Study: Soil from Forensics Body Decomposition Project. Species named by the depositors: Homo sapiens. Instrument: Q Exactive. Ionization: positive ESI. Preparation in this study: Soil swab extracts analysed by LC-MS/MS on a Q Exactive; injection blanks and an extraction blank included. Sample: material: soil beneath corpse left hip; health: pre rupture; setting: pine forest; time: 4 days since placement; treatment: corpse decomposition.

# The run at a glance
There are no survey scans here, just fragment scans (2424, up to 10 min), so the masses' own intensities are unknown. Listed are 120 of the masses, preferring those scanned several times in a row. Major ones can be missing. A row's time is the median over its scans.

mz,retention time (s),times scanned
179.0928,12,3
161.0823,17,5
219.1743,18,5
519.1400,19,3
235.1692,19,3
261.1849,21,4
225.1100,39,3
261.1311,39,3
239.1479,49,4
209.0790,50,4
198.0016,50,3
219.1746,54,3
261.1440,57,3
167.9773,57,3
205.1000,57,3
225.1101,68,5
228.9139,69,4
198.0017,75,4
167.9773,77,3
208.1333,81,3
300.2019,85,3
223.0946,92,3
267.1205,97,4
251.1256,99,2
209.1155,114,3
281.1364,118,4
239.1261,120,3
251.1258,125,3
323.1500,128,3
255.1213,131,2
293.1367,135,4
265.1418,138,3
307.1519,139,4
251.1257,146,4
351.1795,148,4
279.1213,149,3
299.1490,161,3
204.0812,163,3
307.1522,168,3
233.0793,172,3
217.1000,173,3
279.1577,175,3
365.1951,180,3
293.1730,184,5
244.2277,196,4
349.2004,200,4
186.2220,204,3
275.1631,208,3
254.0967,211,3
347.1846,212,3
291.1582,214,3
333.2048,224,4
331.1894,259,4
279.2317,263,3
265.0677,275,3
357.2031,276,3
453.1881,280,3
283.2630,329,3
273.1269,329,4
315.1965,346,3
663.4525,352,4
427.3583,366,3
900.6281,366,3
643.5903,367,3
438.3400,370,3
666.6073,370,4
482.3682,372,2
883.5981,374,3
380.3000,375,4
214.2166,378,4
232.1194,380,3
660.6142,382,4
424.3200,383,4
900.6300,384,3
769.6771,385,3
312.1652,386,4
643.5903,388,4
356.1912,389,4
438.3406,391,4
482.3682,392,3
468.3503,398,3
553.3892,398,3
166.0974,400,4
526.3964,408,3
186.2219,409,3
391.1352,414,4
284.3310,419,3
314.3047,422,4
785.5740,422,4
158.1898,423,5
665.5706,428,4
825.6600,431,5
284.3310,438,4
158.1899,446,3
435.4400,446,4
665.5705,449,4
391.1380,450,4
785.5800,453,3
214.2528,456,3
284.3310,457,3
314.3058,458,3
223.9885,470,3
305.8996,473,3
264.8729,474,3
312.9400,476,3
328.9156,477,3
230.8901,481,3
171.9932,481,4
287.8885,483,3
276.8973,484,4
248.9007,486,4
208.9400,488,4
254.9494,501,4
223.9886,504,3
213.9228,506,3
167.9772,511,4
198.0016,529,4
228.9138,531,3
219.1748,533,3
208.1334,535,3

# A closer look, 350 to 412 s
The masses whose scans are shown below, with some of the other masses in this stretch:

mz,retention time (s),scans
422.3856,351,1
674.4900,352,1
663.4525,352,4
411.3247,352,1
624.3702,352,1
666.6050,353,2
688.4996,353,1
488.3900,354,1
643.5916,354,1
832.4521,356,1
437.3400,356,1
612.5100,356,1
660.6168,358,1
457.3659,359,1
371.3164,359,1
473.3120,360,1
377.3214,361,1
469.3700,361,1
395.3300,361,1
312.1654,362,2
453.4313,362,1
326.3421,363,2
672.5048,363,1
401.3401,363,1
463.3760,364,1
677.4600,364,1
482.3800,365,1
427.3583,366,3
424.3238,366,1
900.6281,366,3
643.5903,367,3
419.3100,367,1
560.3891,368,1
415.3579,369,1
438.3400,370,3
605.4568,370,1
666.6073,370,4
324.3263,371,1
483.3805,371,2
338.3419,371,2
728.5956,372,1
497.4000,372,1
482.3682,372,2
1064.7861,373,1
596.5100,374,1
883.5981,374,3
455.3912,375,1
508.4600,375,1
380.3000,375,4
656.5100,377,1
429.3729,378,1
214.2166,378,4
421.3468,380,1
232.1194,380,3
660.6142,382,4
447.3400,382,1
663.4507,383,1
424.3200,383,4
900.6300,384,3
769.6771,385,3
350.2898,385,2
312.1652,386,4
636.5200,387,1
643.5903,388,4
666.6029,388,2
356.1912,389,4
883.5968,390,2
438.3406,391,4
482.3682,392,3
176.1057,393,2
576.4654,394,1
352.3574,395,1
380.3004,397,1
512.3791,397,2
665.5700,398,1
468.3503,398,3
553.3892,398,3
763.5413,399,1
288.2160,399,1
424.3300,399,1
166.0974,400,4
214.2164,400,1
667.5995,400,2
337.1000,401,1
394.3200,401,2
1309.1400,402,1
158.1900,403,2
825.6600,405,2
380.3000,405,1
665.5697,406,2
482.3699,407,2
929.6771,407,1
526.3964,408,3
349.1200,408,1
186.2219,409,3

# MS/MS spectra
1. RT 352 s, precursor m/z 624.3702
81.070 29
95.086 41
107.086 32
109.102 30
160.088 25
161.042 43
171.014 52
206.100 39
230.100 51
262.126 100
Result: Low-mass fragments fit 109.102 C8H13+, 107.086 C8H11+, 95.086 C7H11+, 81.070 C6H9+.

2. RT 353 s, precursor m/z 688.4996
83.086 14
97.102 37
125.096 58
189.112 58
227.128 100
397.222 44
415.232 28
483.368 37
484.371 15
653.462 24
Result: Losses from the precursor: H2O + NH3 to 653.462. Ion formula probably C37H70NO10+.

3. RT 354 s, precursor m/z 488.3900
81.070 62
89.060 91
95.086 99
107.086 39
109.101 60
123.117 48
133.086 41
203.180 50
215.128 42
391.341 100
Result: Low-mass fragments fit 123.117 C9H15+, 109.101 C8H13+, 95.086 C7H11+, 89.060 C4H9O2+, 81.070 C6H9+.

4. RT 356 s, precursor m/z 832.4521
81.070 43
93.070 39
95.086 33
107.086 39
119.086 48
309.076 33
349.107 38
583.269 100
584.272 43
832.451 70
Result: Low-mass fragments fit 119.086 C9H11+, 107.086 C8H11+, 95.086 C7H11+, 93.070 C7H9+, 81.070 C6H9+.

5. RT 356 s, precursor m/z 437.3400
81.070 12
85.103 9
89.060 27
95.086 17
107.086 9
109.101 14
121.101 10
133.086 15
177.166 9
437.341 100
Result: Ion formula C30H45O2+; adduct and structure open. A better scan would help confirm this. (p = 0.91)

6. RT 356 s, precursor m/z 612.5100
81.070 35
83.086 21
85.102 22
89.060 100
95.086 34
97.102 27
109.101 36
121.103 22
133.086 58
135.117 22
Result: Low-mass fragments fit 109.101 C8H13+, 97.102 C7H13+, 95.086 C7H11+, 89.060 C4H9O2+, 81.070 C6H9+.

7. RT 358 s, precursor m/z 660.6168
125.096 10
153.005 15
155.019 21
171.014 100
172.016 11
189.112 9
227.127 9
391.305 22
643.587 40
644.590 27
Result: No annotation.

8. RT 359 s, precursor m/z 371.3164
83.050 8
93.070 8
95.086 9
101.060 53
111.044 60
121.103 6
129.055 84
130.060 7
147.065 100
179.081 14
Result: Fragments: 147.065 C6H11O4+, 129.055 C6H9O3+, 111.044 C6H7O2+, 101.060 C5H9O2+, 95.086 C7H11+, 93.070 C7H9+. Likely Di(2-ethylhexyl) adipate, CCCCC(CC)COC(=O)CCCCC(=O)OCC(CC)CCCC (C22H42O4, [M+H]+). (p = 0.83). Likely class: Fatty Acyls.
Candidates for C22H42O4 [M+H]+, with the chance of each:
Di(2-ethylhexyl) adipate, CCCCC(CC)COC(=O)CCCCC(=O)OCC(CC)CCCC: 83%
not listed: 17%

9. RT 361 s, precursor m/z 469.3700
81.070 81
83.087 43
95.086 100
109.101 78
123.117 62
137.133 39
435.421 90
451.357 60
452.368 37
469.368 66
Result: Low-mass fragments fit 123.117 C9H15+, 109.101 C8H13+, 95.086 C7H11+, 83.087 C6H11+, 81.070 C6H9+.

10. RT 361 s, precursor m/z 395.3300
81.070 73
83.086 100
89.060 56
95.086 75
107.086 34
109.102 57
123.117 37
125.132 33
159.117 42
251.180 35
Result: Assigned ions: 109.102 C8H13+, 95.086 C7H11+, 83.086 C6H11+, 81.070 C6H9+. Ion formula C28H43O+; adduct and structure open.

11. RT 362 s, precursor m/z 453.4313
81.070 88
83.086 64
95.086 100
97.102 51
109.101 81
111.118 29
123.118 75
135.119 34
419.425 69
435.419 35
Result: Losses from the precursor: H2O to 435.419. Formula candidates: C29H57O3+ 0.89. If right, neutral C29H56O3, [M+H]+. Under C29H57O3+: fragments: 435.419 C29H55O2+, 109.101 C8H13+, 97.102 C7H13+, 95.086 C7H11+, 83.086 C6H11+, 81.070 C6H9+.

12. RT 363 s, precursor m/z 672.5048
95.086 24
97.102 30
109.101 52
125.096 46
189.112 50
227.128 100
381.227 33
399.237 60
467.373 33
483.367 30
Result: Ion formula probably C37H70NO9+.

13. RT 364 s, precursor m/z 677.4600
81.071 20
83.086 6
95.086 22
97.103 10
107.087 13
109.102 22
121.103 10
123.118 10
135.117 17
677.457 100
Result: Ion formula probably C37H66NaO9+.

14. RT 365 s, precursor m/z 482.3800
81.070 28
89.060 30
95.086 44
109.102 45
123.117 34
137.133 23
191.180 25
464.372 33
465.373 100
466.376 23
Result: Losses from the precursor: H2O to 464.372. Low-mass fragments fit 123.117 C9H15+, 109.102 C8H13+, 95.086 C7H11+, 89.060 C4H9O2+, 81.070 C6H9+.

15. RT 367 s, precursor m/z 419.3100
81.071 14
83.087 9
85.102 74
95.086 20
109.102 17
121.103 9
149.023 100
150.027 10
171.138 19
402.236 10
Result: Low-mass fragments fit 109.102 C8H13+, 95.086 C7H11+, 85.102 C6H13+, 83.087 C6H11+, 81.071 C6H9+.

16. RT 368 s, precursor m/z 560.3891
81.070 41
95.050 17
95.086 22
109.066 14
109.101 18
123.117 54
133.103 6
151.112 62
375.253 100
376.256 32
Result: Low-mass fragments fit 123.117 C9H15+, 109.101 C8H13+, 95.086 C7H11+, 81.070 C6H9+.

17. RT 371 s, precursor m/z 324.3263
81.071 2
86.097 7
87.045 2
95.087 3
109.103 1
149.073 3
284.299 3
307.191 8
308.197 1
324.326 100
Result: Low-mass fragments fit 109.103 C8H13+, 95.087 C7H11+, 87.045 C4H7O2+, 86.097 C5H12N+.

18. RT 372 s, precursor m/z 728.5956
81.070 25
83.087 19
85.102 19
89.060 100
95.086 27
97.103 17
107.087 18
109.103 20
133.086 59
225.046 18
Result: Low-mass fragments fit 95.086 C7H11+, 89.060 C4H9O2+, 85.102 C6H13+, 81.070 C6H9+.

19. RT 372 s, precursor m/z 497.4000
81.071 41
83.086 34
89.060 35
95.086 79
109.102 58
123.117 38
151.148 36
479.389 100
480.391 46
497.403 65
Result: Losses from the precursor: H2O to 479.389. Low-mass fragments fit 151.148 C11H19+, 123.117 C9H15+, 109.102 C8H13+, 95.086 C7H11+, 81.071 C6H9+.

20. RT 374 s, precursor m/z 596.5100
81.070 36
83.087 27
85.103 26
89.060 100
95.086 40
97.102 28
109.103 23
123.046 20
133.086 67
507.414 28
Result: Fragments: 97.102 C7H13+, 95.086 C7H11+, 81.070 C6H9+. Ion formula probably C32H70NO8+. (p = 0.58)

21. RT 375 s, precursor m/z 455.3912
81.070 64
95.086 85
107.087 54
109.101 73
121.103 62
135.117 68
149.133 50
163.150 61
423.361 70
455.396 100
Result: Low-mass fragments fit 149.133 C11H17+, 135.117 C10H15+, 109.101 C8H13+, 95.086 C7H11+, 81.070 C6H9+. Formula candidates: C31H51O2+ 0.10.

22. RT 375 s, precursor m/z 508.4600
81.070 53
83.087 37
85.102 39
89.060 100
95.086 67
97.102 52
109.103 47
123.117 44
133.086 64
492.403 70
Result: Low-mass fragments fit 123.117 C9H15+, 97.102 C7H13+, 95.086 C7H11+, 89.060 C4H9O2+, 81.070 C6H9+.

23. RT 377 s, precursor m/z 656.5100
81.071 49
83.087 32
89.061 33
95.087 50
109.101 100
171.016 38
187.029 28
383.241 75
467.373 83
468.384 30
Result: Ion formula probably C37H70NO8+. (p = 0.83)

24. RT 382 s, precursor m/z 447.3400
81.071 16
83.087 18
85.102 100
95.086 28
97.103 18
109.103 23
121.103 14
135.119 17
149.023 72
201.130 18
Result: Low-mass fragments fit 95.086 C7H11+, 85.102 C6H13+, 83.087 C6H11+.

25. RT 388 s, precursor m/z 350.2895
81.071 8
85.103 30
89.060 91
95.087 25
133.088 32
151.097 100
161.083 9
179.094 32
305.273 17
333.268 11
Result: Low-mass fragments fit 89.060 C4H9O2+, 81.071 C6H9+.

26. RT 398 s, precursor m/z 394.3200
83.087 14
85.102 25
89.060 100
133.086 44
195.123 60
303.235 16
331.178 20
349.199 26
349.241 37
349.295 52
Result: Low-mass fragments fit 89.060 C4H9O2+, 85.102 C6H13+, 83.087 C6H11+.

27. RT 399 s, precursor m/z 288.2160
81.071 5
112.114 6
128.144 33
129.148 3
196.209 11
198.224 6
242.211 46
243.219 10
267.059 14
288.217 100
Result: Losses from the precursor: CH2O2 to 242.211. Peaks explained: 242.211 C14H28NO2+, 128.144 C8H18N+, 81.071 C6H9+. Ion formula probably C15H30NO4+. (p = 0.76)

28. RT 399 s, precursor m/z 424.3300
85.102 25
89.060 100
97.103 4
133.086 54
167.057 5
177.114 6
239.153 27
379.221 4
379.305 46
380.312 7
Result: Fragments: 379.305 C20H43O6+, 133.086 C6H13O3+, 89.060 C4H9O2+, 85.102 C6H13+. Ion formula probably C21H46NO7+. (p = 0.58).
Candidates for C21H42O7 [M+NH4]+, with the chance of each:
CCCCCCCCCCOCCOCCOCCOCCOCCOC=O (in silico): 13%
not listed: 87%

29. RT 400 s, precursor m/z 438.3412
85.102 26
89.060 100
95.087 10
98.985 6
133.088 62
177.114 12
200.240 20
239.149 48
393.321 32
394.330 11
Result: Losses from the precursor: CH3NO to 393.321. Low-mass fragments fit 95.087 C7H11+, 89.060 C4H9O2+, 85.102 C6H13+.

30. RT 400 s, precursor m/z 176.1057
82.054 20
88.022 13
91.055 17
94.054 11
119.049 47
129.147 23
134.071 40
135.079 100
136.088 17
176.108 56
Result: Fragment formulas: 119.049 C8H7O+, 91.055 C7H7+. Ion formula probably C11H14NO+.

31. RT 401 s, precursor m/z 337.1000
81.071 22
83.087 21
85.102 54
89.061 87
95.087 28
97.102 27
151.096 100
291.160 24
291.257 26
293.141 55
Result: Low-mass fragments fit 97.102 C7H13+, 95.087 C7H11+, 89.061 C4H9O2+, 85.102 C6H13+, 81.071 C6H9+.

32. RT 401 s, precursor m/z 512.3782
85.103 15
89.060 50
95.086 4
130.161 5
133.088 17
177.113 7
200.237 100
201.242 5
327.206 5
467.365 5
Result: Low-mass fragments fit 89.060 C4H9O2+, 85.103 C6H13+.

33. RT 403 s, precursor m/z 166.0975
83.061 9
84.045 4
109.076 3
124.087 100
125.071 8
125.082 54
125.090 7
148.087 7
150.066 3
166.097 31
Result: Losses from the precursor: C2H2O to 124.087. Fragment formulas: 148.087 C8H10N3+, 125.071 C6H9N2O+, 124.087 C6H10N3+, 83.061 C4H7N2+. Likely formula C8H11N3O ([M+H]+, ion C8H12N3O+). (p = 0.90).
Candidates for C8H11N3O [M+H]+, with the chance of each:
N-(2,5-dimethylpyrimidin-4-yl)acetamide, CC(=O)Nc1nc(C)ncc1C (in silico): 9%
CC(=O)Nc1cnc(C)nc1C (in silico): 4%
CC(=O)Nc1nc(C)cnc1C (in silico): 4%
not listed: 83%

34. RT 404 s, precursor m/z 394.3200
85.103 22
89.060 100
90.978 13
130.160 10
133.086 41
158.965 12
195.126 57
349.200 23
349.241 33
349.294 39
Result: Ion formula probably C20H44NO6+. A better scan would help confirm this. (p = 0.81)

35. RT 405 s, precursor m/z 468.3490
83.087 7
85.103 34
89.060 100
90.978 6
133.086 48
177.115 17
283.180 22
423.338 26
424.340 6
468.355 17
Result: Low-mass fragments fit 89.060 C4H9O2+, 85.103 C6H13+, 83.087 C6H11+.

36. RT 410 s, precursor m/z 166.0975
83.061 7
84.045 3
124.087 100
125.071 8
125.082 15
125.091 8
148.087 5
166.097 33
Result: Losses from the precursor: C2H2O to 124.087. Fragments: 148.087 C8H10N3+, 125.071 C6H9N2O+, 124.087 C6H10N3+, 83.061 C4H7N2+. Likely formula C8H11N3O ([M+H]+, ion C8H12N3O+). (p = 0.89).
Candidates for C8H11N3O [M+H]+, with the chance of each:
N-(2,5-dimethylpyrimidin-4-yl)acetamide, CC(=O)Nc1nc(C)ncc1C (in silico): 9%
CC(=O)Nc1cnc(C)nc1C (in silico): 4%
CC(=O)Nc1nc(C)cnc1C (in silico): 4%
not listed: 83%

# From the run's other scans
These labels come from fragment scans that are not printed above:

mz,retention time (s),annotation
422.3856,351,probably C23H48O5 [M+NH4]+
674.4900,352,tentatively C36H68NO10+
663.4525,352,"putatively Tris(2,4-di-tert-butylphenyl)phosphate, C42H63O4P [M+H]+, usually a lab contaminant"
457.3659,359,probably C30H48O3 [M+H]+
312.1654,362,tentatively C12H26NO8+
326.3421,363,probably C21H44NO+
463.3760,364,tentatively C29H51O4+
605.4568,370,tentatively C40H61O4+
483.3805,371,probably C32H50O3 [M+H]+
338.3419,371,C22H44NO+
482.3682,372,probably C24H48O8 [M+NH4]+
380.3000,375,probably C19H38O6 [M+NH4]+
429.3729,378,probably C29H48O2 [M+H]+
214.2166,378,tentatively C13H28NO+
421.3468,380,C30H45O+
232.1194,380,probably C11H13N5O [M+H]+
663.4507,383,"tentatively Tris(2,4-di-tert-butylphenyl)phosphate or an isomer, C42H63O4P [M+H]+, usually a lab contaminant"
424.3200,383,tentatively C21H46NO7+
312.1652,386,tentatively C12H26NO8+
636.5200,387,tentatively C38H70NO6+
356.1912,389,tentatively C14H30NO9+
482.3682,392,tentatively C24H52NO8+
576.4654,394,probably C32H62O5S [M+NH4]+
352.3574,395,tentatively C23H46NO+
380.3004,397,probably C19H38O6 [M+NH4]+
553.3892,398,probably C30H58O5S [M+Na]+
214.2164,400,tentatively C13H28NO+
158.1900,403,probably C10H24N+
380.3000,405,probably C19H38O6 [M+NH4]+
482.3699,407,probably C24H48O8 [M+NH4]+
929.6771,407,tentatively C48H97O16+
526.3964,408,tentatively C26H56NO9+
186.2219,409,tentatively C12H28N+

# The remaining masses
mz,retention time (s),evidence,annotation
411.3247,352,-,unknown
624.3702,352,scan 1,unknown
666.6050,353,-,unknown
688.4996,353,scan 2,tentatively C37H70NO10+
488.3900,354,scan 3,unknown
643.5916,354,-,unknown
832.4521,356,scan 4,unknown
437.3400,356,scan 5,probably C30H45O2+
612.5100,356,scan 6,unknown
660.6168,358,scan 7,unknown
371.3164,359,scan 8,"likely Di(2-ethylhexyl) adipate, C22H42O4 [M+H]+, usually a lab contaminant"
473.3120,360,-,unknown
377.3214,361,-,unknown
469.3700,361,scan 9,unknown
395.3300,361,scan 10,probably C28H43O+
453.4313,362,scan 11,unknown
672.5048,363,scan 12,tentatively C37H70NO9+
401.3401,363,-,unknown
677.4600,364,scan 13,tentatively C37H66NaO9+
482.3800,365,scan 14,unknown
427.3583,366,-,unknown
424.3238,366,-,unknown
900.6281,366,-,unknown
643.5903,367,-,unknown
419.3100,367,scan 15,unknown
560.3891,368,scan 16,unknown
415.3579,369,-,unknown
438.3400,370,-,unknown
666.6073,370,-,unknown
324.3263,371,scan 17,unknown
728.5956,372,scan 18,unknown
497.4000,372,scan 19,unknown
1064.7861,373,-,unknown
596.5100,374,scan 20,tentatively C32H70NO8+
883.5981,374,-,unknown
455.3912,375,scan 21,unknown
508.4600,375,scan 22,unknown
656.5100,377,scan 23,tentatively C37H70NO8+
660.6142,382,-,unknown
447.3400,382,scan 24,unknown
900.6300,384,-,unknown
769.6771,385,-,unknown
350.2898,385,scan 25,unknown
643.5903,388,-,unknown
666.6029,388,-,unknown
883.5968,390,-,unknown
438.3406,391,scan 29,unknown
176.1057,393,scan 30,tentatively C11H14NO+
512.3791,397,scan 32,unknown
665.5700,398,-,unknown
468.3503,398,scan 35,unknown
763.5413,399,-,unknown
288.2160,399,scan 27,tentatively C15H30NO4+
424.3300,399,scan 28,tentatively C21H46NO7+
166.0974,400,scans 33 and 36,probably C8H11N3O [M+H]+
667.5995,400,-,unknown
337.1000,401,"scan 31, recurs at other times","unknown (perhaps background, or a peak's tail)"
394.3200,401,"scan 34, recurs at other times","tentatively C20H44NO6+ (perhaps background, or a peak's tail)"
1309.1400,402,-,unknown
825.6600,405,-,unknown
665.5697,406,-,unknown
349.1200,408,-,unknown